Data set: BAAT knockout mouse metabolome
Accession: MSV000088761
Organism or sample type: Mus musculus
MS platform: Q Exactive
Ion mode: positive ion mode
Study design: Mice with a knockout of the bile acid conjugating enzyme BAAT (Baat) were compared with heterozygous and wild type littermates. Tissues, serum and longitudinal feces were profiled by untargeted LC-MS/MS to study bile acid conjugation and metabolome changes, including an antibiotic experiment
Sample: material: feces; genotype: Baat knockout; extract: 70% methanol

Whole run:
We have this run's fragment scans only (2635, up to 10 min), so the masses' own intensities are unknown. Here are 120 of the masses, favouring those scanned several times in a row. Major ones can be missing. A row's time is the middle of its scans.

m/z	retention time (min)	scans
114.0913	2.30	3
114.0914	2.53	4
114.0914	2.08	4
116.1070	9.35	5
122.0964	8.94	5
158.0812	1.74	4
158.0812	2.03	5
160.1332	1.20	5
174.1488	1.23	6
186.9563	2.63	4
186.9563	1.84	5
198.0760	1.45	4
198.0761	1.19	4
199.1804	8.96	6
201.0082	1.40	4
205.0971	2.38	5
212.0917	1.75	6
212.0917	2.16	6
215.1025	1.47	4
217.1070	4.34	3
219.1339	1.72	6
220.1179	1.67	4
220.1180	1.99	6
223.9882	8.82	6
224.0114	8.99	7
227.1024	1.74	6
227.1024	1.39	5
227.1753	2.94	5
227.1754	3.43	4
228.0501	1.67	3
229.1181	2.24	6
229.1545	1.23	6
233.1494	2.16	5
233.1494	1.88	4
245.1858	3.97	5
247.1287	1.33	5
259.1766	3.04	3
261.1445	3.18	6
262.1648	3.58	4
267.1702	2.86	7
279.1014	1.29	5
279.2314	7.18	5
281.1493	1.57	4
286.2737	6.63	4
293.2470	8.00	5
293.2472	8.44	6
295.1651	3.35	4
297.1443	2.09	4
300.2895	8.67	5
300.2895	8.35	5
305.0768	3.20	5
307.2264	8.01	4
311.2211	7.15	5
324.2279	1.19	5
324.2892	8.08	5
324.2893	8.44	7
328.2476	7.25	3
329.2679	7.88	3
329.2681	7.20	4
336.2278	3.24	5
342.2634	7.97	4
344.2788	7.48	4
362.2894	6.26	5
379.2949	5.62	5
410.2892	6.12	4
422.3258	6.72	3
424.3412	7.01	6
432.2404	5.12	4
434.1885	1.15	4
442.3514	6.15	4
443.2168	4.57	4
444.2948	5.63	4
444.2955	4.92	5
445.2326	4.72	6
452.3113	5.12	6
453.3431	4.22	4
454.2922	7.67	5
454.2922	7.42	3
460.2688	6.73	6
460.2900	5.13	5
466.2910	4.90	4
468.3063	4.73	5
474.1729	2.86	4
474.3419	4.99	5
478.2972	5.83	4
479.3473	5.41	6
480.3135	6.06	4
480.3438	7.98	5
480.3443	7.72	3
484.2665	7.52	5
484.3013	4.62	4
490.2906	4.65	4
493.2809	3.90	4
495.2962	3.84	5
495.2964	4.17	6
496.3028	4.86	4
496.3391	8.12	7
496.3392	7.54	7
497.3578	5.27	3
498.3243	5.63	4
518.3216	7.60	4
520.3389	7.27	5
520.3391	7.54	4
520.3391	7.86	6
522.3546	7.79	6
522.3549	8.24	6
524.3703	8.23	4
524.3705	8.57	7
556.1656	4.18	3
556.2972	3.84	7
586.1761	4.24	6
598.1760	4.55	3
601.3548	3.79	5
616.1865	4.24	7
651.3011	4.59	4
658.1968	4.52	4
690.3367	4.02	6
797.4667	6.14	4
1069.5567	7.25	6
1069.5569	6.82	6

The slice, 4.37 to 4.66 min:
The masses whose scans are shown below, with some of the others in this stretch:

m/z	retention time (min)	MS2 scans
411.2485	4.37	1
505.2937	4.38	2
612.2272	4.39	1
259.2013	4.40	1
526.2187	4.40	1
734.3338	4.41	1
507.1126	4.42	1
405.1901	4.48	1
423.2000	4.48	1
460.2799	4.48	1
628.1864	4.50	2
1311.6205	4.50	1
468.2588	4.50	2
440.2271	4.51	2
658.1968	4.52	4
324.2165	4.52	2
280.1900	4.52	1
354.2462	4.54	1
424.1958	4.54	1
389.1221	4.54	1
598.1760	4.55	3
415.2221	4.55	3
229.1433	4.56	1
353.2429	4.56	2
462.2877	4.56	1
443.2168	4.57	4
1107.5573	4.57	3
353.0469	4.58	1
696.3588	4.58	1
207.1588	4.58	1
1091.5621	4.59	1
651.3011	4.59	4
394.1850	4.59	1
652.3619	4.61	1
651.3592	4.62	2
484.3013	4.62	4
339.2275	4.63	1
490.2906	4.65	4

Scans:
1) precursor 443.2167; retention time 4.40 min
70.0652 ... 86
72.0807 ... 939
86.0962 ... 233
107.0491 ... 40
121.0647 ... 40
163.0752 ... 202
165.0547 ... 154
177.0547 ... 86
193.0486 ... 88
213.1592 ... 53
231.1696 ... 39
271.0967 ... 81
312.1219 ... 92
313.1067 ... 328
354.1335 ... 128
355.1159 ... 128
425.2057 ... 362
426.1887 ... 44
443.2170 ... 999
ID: The ion is C24H31N2O6+. (p = 0.95).
Peak assignments: m/z 70.0652 C4H8N+ | m/z 72.0807 C4H10N+ | m/z 86.0962 C5H12N+ | m/z 107.0491 C7H7O+ | m/z 121.0647 C8H9O+ | m/z 163.0752 C10H11O2+ | m/z 165.0547 C9H9O3+ | m/z 177.0547 C10H9O3+ | m/z 193.0486 C10H9O4+ | m/z 213.1592 C11H21N2O2+ | m/z 231.1696 C11H23N2O3+ | m/z 271.0967 C16H15O4+ | m/z 312.1219 C18H18NO4+ | m/z 313.1067 C18H17O5+ | m/z 354.1335 C20H20NO5+ (C4H11NO lost) | m/z 425.2057 C24H29N2O5+ (H2O lost) | m/z 443.2170 C24H31N2O6+ (precursor)

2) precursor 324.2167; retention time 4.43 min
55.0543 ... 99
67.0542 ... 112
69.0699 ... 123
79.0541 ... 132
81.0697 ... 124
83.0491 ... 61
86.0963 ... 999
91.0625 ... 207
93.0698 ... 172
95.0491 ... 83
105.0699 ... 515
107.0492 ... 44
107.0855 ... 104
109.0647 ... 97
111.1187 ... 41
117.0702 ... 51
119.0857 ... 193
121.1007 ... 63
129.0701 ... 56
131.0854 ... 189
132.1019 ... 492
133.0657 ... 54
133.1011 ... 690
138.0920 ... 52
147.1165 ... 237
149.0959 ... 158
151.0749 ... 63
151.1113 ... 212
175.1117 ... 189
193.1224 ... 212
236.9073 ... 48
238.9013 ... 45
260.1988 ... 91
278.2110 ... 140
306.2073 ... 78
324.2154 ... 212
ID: Tentative: JA-L-Ile (C18H29NO4, [M+H]+), CCC=CCC1C(=O)CCC1CC(=O)NC(C(=O)O)C(C)CC, or a close isomer. (Carboxylic acids and derivatives).
Peak assignments: m/z 55.0543 C4H7+ | m/z 67.0542 C5H7+ | m/z 69.0699 C5H9+ | m/z 79.0541 C6H7+ | m/z 81.0697 C6H9+ | m/z 83.0491 C5H7O+ | m/z 86.0963 C5H12N+ | m/z 93.0698 C7H9+ | m/z 95.0491 C6H7O+ | m/z 105.0699 C8H9+ | m/z 107.0855 C8H11+ | m/z 109.0647 C7H9O+ | m/z 119.0857 C9H11+ | m/z 121.1007 C9H13+ | m/z 131.0854 C10H11+ | m/z 132.1019 C6H14NO2+ | m/z 133.1011 C10H13+ | m/z 147.1165 C11H15+ | m/z 149.0959 C10H13O+ | m/z 151.1113 C10H15O+ | m/z 175.1117 C12H15O+ | m/z 193.1224 C12H17O2+ | m/z 278.2110 C17H28NO2+ (CH2O2 lost) | m/z 324.2154 C18H30NO4+ (precursor)

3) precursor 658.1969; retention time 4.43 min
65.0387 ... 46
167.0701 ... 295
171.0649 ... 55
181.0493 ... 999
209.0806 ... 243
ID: Best ion formula, uncertain: C28H36NO17+. (p = 0.74).
Peak assignments: m/z 65.0387 C5H5+ | m/z 167.0701 C9H11O3+ | m/z 171.0649 C8H11O4+ | m/z 181.0493 C9H9O4+ | m/z 209.0806 C11H13O4+

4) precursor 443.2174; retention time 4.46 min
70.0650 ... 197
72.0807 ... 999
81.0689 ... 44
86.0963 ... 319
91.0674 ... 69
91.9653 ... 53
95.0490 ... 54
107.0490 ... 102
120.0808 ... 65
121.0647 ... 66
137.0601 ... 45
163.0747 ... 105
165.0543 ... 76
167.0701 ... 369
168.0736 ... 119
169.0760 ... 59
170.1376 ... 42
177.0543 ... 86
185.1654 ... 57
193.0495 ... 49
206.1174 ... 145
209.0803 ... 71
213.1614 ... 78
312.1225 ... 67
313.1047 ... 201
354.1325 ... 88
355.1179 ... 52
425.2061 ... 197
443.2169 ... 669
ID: The ion is C24H31N2O6+. (p = 0.95).
Peak assignments: m/z 70.0650 C4H8N+ | m/z 72.0807 C4H10N+ | m/z 81.0689 C6H9+ | m/z 86.0963 C5H12N+ | m/z 95.0490 C6H7O+ | m/z 107.0490 C7H7O+ | m/z 120.0808 C8H10N+ | m/z 121.0647 C8H9O+ | m/z 137.0601 C8H9O2+ | m/z 163.0747 C10H11O2+ | m/z 165.0543 C9H9O3+ | m/z 167.0701 C9H11O3+ | m/z 177.0543 C10H9O3+ | m/z 185.1654 C10H21N2O+ | m/z 193.0495 C10H9O4+ | m/z 206.1174 C12H16NO2+ | m/z 209.0803 C11H13O4+ | m/z 312.1225 C18H18NO4+ | m/z 354.1325 C20H20NO5+ (C4H11NO lost) | m/z 355.1179 C20H19O6+ (C4H12N2 lost) | m/z 425.2061 C24H29N2O5+ (H2O lost) | m/z 443.2169 C24H31N2O6+ (precursor)

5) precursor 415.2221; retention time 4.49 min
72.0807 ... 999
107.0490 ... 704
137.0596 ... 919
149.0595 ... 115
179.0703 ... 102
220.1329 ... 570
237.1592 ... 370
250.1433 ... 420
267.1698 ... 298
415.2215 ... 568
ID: The ion is C23H31N2O5+. (p = 1.00). Class: Phenols.
Peak assignments: m/z 72.0807 C4H10N+ | m/z 107.0490 C7H7O+ | m/z 137.0596 C8H9O2+ | m/z 149.0595 C9H9O2+ | m/z 179.0703 C10H11O3+ | m/z 220.1329 C13H18NO2+ | m/z 237.1592 C13H21N2O2+ | m/z 250.1433 C14H20NO3+ | m/z 267.1698 C14H23N2O3+ | m/z 415.2215 C23H31N2O5+ (precursor)

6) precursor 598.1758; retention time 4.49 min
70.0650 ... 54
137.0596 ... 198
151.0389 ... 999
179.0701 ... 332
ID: Best ion formula, uncertain: C26H32NO15+. (p = 0.74).
Peak assignments: m/z 137.0596 C8H9O2+ | m/z 151.0389 C8H7O3+ | m/z 179.0701 C10H11O3+

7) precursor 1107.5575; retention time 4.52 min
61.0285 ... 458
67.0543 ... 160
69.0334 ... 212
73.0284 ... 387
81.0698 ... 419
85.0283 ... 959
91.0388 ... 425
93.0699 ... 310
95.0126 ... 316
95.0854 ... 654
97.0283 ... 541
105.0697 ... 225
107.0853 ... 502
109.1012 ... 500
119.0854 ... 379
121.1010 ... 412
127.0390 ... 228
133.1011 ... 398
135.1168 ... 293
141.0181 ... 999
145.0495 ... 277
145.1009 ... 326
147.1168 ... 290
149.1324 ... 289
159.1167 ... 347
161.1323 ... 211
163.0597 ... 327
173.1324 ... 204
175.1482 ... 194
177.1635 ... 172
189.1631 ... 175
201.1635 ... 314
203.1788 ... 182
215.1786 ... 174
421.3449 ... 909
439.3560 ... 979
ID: [M+H]+ of C53H86O24; a weak lead is CC1(C)CC2C3=CCC4C5(C)CCC(OC6OC(C(=O)O)C(O)C(O)C6OC6OC(CO)C(O)C(O)C6OC6OC(CO)C(O)C(O)C6O)C(C)(CO)C5CCC4(C)C3(C)CCC2(C)C(OC2OCC(O)C(O)C2O)C1O or something close to it. (p = 0.53). Class: Prenol lipids.
Peak assignments: m/z 61.0285 C2H5O2+ | m/z 67.0543 C5H7+ | m/z 69.0334 C4H5O+ | m/z 73.0284 C3H5O2+ | m/z 81.0698 C6H9+ | m/z 85.0283 C4H5O2+ | m/z 91.0388 C3H7O3+ | m/z 93.0699 C7H9+ | m/z 95.0126 C5H3O2+ | m/z 95.0854 C7H11+ | m/z 97.0283 C5H5O2+ | m/z 105.0697 C8H9+ | m/z 107.0853 C8H11+ | m/z 109.1012 C8H13+ | m/z 119.0854 C9H11+ | m/z 121.1010 C9H13+ | m/z 127.0390 C6H7O3+ | m/z 133.1011 C10H13+ | m/z 135.1168 C10H15+ | m/z 141.0181 C6H5O4+ | m/z 145.0495 C6H9O4+ | m/z 145.1009 C11H13+ | m/z 147.1168 C11H15+ | m/z 149.1324 C11H17+ | m/z 159.1167 C12H15+ | m/z 161.1323 C12H17+ | m/z 163.0597 C6H11O5+ | m/z 173.1324 C13H17+ | m/z 175.1482 C13H19+ | m/z 177.1635 C13H21+ | m/z 189.1631 C14H21+ | m/z 201.1635 C15H21+ | m/z 203.1788 C15H23+ | m/z 215.1786 C16H23+ | m/z 421.3449 C30H45O+ | m/z 439.3560 C30H47O2+

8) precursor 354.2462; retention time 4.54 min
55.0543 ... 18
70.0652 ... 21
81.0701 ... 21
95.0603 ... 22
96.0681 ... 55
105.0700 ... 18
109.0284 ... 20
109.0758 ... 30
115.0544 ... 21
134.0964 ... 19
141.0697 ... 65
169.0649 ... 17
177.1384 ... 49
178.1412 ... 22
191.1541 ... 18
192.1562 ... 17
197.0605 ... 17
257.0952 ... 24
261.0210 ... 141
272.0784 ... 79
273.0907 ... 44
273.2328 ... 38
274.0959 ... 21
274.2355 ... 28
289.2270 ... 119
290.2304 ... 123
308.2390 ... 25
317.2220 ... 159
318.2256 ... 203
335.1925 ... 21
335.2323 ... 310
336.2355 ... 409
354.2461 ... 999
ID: Best ion formula, uncertain: C19H33N2O4+. The selected precursor is its M+1 isotope peak.

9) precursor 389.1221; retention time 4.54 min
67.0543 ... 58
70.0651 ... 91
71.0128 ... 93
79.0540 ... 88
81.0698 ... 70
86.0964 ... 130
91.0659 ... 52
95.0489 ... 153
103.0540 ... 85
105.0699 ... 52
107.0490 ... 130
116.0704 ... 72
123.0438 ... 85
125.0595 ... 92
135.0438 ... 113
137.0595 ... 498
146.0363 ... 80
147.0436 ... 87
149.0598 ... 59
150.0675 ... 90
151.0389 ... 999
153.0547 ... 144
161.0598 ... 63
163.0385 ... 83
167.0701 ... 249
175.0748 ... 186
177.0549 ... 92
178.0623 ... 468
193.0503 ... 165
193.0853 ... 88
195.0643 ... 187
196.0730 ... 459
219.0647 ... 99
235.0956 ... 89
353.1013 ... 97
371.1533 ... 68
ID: Small ions: 153.0547 C8H9O3+, 125.0595 C7H9O2+, 123.0438 C7H7O2+, 116.0704 C5H10NO2+, 107.0490 C7H7O+, 105.0699 C8H9+, 103.0540 C8H7+, 95.0489 C6H7O+, 86.0964 C5H12N+, 81.0698 C6H9+, 79.0540 C6H7+, 71.0128 C3H3O2+, 70.0651 C4H8N+, 67.0543 C5H7+.

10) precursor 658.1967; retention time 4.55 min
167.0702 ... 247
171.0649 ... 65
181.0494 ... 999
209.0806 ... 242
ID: Best ion formula, uncertain: C28H36NO17+. (p = 0.74).
Peak assignments: m/z 167.0702 C9H11O3+ | m/z 171.0649 C8H11O4+ | m/z 181.0494 C9H9O4+ | m/z 209.0806 C11H13O4+

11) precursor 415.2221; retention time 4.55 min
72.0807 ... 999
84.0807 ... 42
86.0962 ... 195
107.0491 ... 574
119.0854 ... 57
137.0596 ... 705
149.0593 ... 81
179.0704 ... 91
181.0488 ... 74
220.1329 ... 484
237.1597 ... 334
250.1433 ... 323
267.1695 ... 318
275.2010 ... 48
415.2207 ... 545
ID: Likely formula C23H30N2O5 ([M+H]+, ion C23H31N2O5+). (p = 0.96). Class: Phenols.
Possible structures for C23H30N2O5 [M+H]+ (probability): COc1cc(CCC(=O)NCCCCNC(=O)CCc2ccc(O)cc2)ccc1O (in silico), p=0.21 | not listed, p=0.79
Peak assignments: m/z 72.0807 C4H10N+ | m/z 84.0807 C5H10N+ | m/z 86.0962 C5H12N+ | m/z 107.0491 C7H7O+ | m/z 119.0854 C9H11+ | m/z 137.0596 C8H9O2+ | m/z 149.0593 C9H9O2+ | m/z 179.0704 C10H11O3+ | m/z 181.0488 C9H9O4+ | m/z 220.1329 C13H18NO2+ | m/z 237.1597 C13H21N2O2+ | m/z 250.1433 C14H20NO3+ | m/z 267.1695 C14H23N2O3+ | m/z 275.2010 C18H27O2+ | m/z 415.2207 C23H31N2O5+ (precursor)

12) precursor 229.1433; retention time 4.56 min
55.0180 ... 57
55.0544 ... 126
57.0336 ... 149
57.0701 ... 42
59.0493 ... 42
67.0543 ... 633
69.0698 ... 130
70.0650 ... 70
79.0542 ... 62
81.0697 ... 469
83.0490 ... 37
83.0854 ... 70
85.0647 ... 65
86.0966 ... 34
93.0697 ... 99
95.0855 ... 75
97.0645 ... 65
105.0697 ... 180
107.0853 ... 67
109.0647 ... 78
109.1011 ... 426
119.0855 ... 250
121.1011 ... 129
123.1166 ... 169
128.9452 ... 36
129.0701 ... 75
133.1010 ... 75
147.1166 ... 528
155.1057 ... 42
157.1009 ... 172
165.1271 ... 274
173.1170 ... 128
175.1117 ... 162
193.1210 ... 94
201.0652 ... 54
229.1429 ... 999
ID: Precursor loses 2 H2O to 193.1210, 3 H2O to 175.1117, CH2O2 + H2O to 165.1271, C6H10O4 to 83.0854. Small ions: 173.1170 C9H17O3+, 165.1271 C11H17O+, 123.1166 C9H15+, 121.1011 C9H13+, 109.1011 C8H13+, 109.0647 C7H9O+, 107.0853 C8H11+, 97.0645 C6H9O+, 95.0855 C7H11+, 93.0697 C7H9+, 86.0966 C5H12N+, 85.0647 C5H9O+, 83.0854 C6H11+, 83.0490 C5H7O+, 81.0697 C6H9+, 79.0542 C6H7+, 70.0650 C4H8N+, 69.0698 C5H9+, 67.0543 C5H7+, 59.0493 C3H7O+, 57.0701 C4H9+, 57.0336 C3H5O+, 55.0544 C4H7+, 55.0180 C3H3O+.

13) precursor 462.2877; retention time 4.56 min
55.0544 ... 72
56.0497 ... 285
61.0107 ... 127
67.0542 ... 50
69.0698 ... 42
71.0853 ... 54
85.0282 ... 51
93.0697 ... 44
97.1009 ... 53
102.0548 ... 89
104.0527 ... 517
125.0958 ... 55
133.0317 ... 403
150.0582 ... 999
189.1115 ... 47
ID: Best ion formula, uncertain: C23H44NO6S+. (p = 0.72).
Peak assignments: m/z 55.0544 C4H7+ | m/z 56.0497 C3H6N+ | m/z 61.0107 C2H5S+ | m/z 67.0542 C5H7+ | m/z 69.0698 C5H9+ | m/z 71.0853 C5H11+ | m/z 85.0282 C4H5O2+ | m/z 93.0697 C7H9+ | m/z 97.1009 C7H13+ | m/z 102.0548 C4H8NO2+ | m/z 104.0527 C4H10NS+ | m/z 125.0958 C8H13O+ | m/z 133.0317 C5H9O2S+ | m/z 150.0582 C5H12NO2S+ | m/z 189.1115 C9H17O4+

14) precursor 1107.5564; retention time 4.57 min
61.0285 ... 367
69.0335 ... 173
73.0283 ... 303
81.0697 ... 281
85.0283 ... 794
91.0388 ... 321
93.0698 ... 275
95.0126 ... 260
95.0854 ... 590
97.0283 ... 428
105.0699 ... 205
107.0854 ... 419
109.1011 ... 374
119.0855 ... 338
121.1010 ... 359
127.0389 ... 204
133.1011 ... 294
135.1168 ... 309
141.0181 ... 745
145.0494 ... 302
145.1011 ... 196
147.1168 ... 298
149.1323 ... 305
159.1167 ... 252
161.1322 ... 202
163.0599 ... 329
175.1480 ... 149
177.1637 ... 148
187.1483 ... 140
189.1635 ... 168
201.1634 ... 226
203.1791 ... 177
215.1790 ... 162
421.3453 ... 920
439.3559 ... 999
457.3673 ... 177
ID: [M+H]+ of C53H86O24; a weak lead is CC1(C)CC2C3=CCC4C5(C)CCC(OC6OC(C(=O)O)C(O)C(O)C6OC6OC(CO)C(O)C(O)C6OC6OC(CO)C(O)C(O)C6O)C(C)(CO)C5CCC4(C)C3(C)CCC2(C)C(OC2OCC(O)C(O)C2O)C1O or something close to it. (p = 0.53). Class: Prenol lipids.
Peak assignments: m/z 61.0285 C2H5O2+ | m/z 69.0335 C4H5O+ | m/z 73.0283 C3H5O2+ | m/z 81.0697 C6H9+ | m/z 85.0283 C4H5O2+ | m/z 91.0388 C3H7O3+ | m/z 93.0698 C7H9+ | m/z 95.0126 C5H3O2+ | m/z 95.0854 C7H11+ | m/z 97.0283 C5H5O2+ | m/z 105.0699 C8H9+ | m/z 107.0854 C8H11+ | m/z 109.1011 C8H13+ | m/z 119.0855 C9H11+ | m/z 121.1010 C9H13+ | m/z 127.0389 C6H7O3+ | m/z 133.1011 C10H13+ | m/z 135.1168 C10H15+ | m/z 141.0181 C6H5O4+ | m/z 145.0494 C6H9O4+ | m/z 145.1011 C11H13+ | m/z 147.1168 C11H15+ | m/z 149.1323 C11H17+ | m/z 159.1167 C12H15+ | m/z 161.1322 C12H17+ | m/z 163.0599 C6H11O5+ | m/z 175.1480 C13H19+ | m/z 177.1637 C13H21+ | m/z 187.1483 C14H19+ | m/z 189.1635 C14H21+ | m/z 201.1634 C15H21+ | m/z 203.1791 C15H23+ | m/z 215.1790 C16H23+ | m/z 421.3453 C30H45O+ | m/z 439.3559 C30H47O2+ | m/z 457.3673 C30H49O3+

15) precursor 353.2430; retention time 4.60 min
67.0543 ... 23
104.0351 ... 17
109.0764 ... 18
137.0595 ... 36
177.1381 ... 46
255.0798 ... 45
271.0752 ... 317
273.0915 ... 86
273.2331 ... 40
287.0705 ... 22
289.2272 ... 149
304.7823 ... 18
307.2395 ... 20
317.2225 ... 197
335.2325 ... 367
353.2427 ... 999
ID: The ion is C19H33N2O4+. (p = 0.96).
Peak assignments: m/z 67.0543 C5H7+ | m/z 104.0351 C3H6NO3+ | m/z 109.0764 C6H9N2+ | m/z 137.0595 C8H9O2+ | m/z 177.1381 C11H17N2+ | m/z 273.2331 C18H29N2+ (CH4O4 lost) | m/z 289.2272 C18H29N2O+ (CH2O2 + H2O lost) | m/z 317.2225 C19H29N2O2+ (2 H2O lost) | m/z 335.2325 C19H31N2O3+ (H2O lost) | m/z 353.2427 C19H33N2O4+ (precursor)

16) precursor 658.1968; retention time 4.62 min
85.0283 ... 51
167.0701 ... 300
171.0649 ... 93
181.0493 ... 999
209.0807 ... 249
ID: Best ion formula, uncertain: C28H36NO17+. (p = 0.74).
Peak assignments: m/z 85.0283 C4H5O2+ | m/z 167.0701 C9H11O3+ | m/z 171.0649 C8H11O4+ | m/z 181.0493 C9H9O4+ | m/z 209.0807 C11H13O4+

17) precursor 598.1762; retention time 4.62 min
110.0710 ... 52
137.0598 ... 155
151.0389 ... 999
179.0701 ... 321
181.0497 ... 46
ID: Best ion formula, uncertain: C26H32NO15+. (p = 0.74).
Peak assignments: m/z 137.0598 C8H9O2+ | m/z 151.0389 C8H7O3+ | m/z 179.0701 C10H11O3+ | m/z 181.0497 C9H9O4+

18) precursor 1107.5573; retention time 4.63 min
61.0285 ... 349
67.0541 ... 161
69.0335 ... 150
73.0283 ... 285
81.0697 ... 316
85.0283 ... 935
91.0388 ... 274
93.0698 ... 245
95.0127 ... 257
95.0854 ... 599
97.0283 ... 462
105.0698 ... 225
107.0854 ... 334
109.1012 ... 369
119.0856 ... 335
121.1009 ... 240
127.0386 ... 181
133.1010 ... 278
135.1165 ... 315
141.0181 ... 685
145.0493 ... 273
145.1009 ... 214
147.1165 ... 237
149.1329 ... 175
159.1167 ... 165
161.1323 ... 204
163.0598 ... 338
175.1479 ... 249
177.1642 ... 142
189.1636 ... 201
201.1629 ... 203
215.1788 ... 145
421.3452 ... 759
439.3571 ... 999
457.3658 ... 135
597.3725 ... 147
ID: [M+H]+ of C53H86O24; a weak lead is CC1(C)CC2C3=CCC4C5(C)CCC(OC6OC(C(=O)O)C(O)C(O)C6OC6OC(CO)C(O)C(O)C6OC6OC(CO)C(O)C(O)C6O)C(C)(CO)C5CCC4(C)C3(C)CCC2(C)C(OC2OCC(O)C(O)C2O)C1O or something close to it. (p = 0.53). Class: Prenol lipids.
Peak assignments: m/z 61.0285 C2H5O2+ | m/z 67.0541 C5H7+ | m/z 69.0335 C4H5O+ | m/z 73.0283 C3H5O2+ | m/z 81.0697 C6H9+ | m/z 85.0283 C4H5O2+ | m/z 91.0388 C3H7O3+ | m/z 93.0698 C7H9+ | m/z 95.0127 C5H3O2+ | m/z 95.0854 C7H11+ | m/z 97.0283 C5H5O2+ | m/z 105.0698 C8H9+ | m/z 107.0854 C8H11+ | m/z 109.1012 C8H13+ | m/z 119.0856 C9H11+ | m/z 121.1009 C9H13+ | m/z 127.0386 C6H7O3+ | m/z 133.1010 C10H13+ | m/z 135.1165 C10H15+ | m/z 141.0181 C6H5O4+ | m/z 145.0493 C6H9O4+ | m/z 145.1009 C11H13+ | m/z 147.1165 C11H15+ | m/z 149.1329 C11H17+ | m/z 159.1167 C12H15+ | m/z 161.1323 C12H17+ | m/z 163.0598 C6H11O5+ | m/z 175.1479 C13H19+ | m/z 177.1642 C13H21+ | m/z 189.1636 C14H21+ | m/z 201.1629 C15H21+ | m/z 215.1788 C16H23+ | m/z 421.3452 C30H45O+ | m/z 439.3571 C30H47O2+ | m/z 457.3658 C30H49O3+

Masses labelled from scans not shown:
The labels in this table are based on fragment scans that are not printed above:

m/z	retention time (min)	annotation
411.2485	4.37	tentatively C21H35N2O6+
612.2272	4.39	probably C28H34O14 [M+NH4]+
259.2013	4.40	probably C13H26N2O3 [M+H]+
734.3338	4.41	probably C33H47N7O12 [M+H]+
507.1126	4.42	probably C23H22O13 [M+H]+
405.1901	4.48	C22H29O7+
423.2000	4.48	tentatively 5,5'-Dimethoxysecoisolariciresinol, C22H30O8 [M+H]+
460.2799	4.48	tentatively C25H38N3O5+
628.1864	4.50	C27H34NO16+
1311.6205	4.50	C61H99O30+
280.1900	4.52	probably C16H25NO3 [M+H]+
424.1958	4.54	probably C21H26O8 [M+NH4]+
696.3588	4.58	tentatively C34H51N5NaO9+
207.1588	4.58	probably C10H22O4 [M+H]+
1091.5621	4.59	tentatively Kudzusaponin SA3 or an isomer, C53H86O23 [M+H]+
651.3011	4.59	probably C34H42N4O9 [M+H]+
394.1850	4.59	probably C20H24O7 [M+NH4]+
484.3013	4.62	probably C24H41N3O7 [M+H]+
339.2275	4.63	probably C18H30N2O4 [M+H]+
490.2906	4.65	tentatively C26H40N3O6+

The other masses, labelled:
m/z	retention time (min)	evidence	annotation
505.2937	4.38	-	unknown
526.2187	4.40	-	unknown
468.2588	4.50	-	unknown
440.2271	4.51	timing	probably [M+NH4]+ of the molecule that gives 423.2000 (tentatively 5,5'-Dimethoxysecoisolariciresinol)
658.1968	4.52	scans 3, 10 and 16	tentatively C28H36NO17+
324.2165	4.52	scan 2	tentatively JA-L-Ile or an isomer, C18H29NO4 [M+H]+
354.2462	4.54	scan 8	perhaps an isotope peak of C19H33N2O4+
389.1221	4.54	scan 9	unknown
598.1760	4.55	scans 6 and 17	tentatively C26H32NO15+
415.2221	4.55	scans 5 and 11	probably C23H30N2O5 [M+H]+
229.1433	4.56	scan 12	unknown
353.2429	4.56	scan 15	C19H33N2O4+
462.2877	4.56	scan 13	tentatively C23H44NO6S+
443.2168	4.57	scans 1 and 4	C24H31N2O6+
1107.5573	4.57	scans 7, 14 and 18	tentatively CC1(C)CC2C3=CCC4C5(C)CCC(OC6OC(C(=O)O)C(O)C(O)C6OC6OC(CO)C(O)C(O)C6OC6OC(CO)C(O)C(O)C6O)C(C)(CO)C5CCC4(C)C3(C)CCC2(C)C(OC2OCC(O)C(O)C2O)C1O or an isomer, C53H86O24 [M+H]+
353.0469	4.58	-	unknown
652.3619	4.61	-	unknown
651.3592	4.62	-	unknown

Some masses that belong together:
- At 4.48 min, 2 masses probably come from one molecule, tentatively 5,5'-Dimethoxysecoisolariciresinol (C22H30O8): 423.2000 [M+H]+ and 440.2271 [M+NH4]+.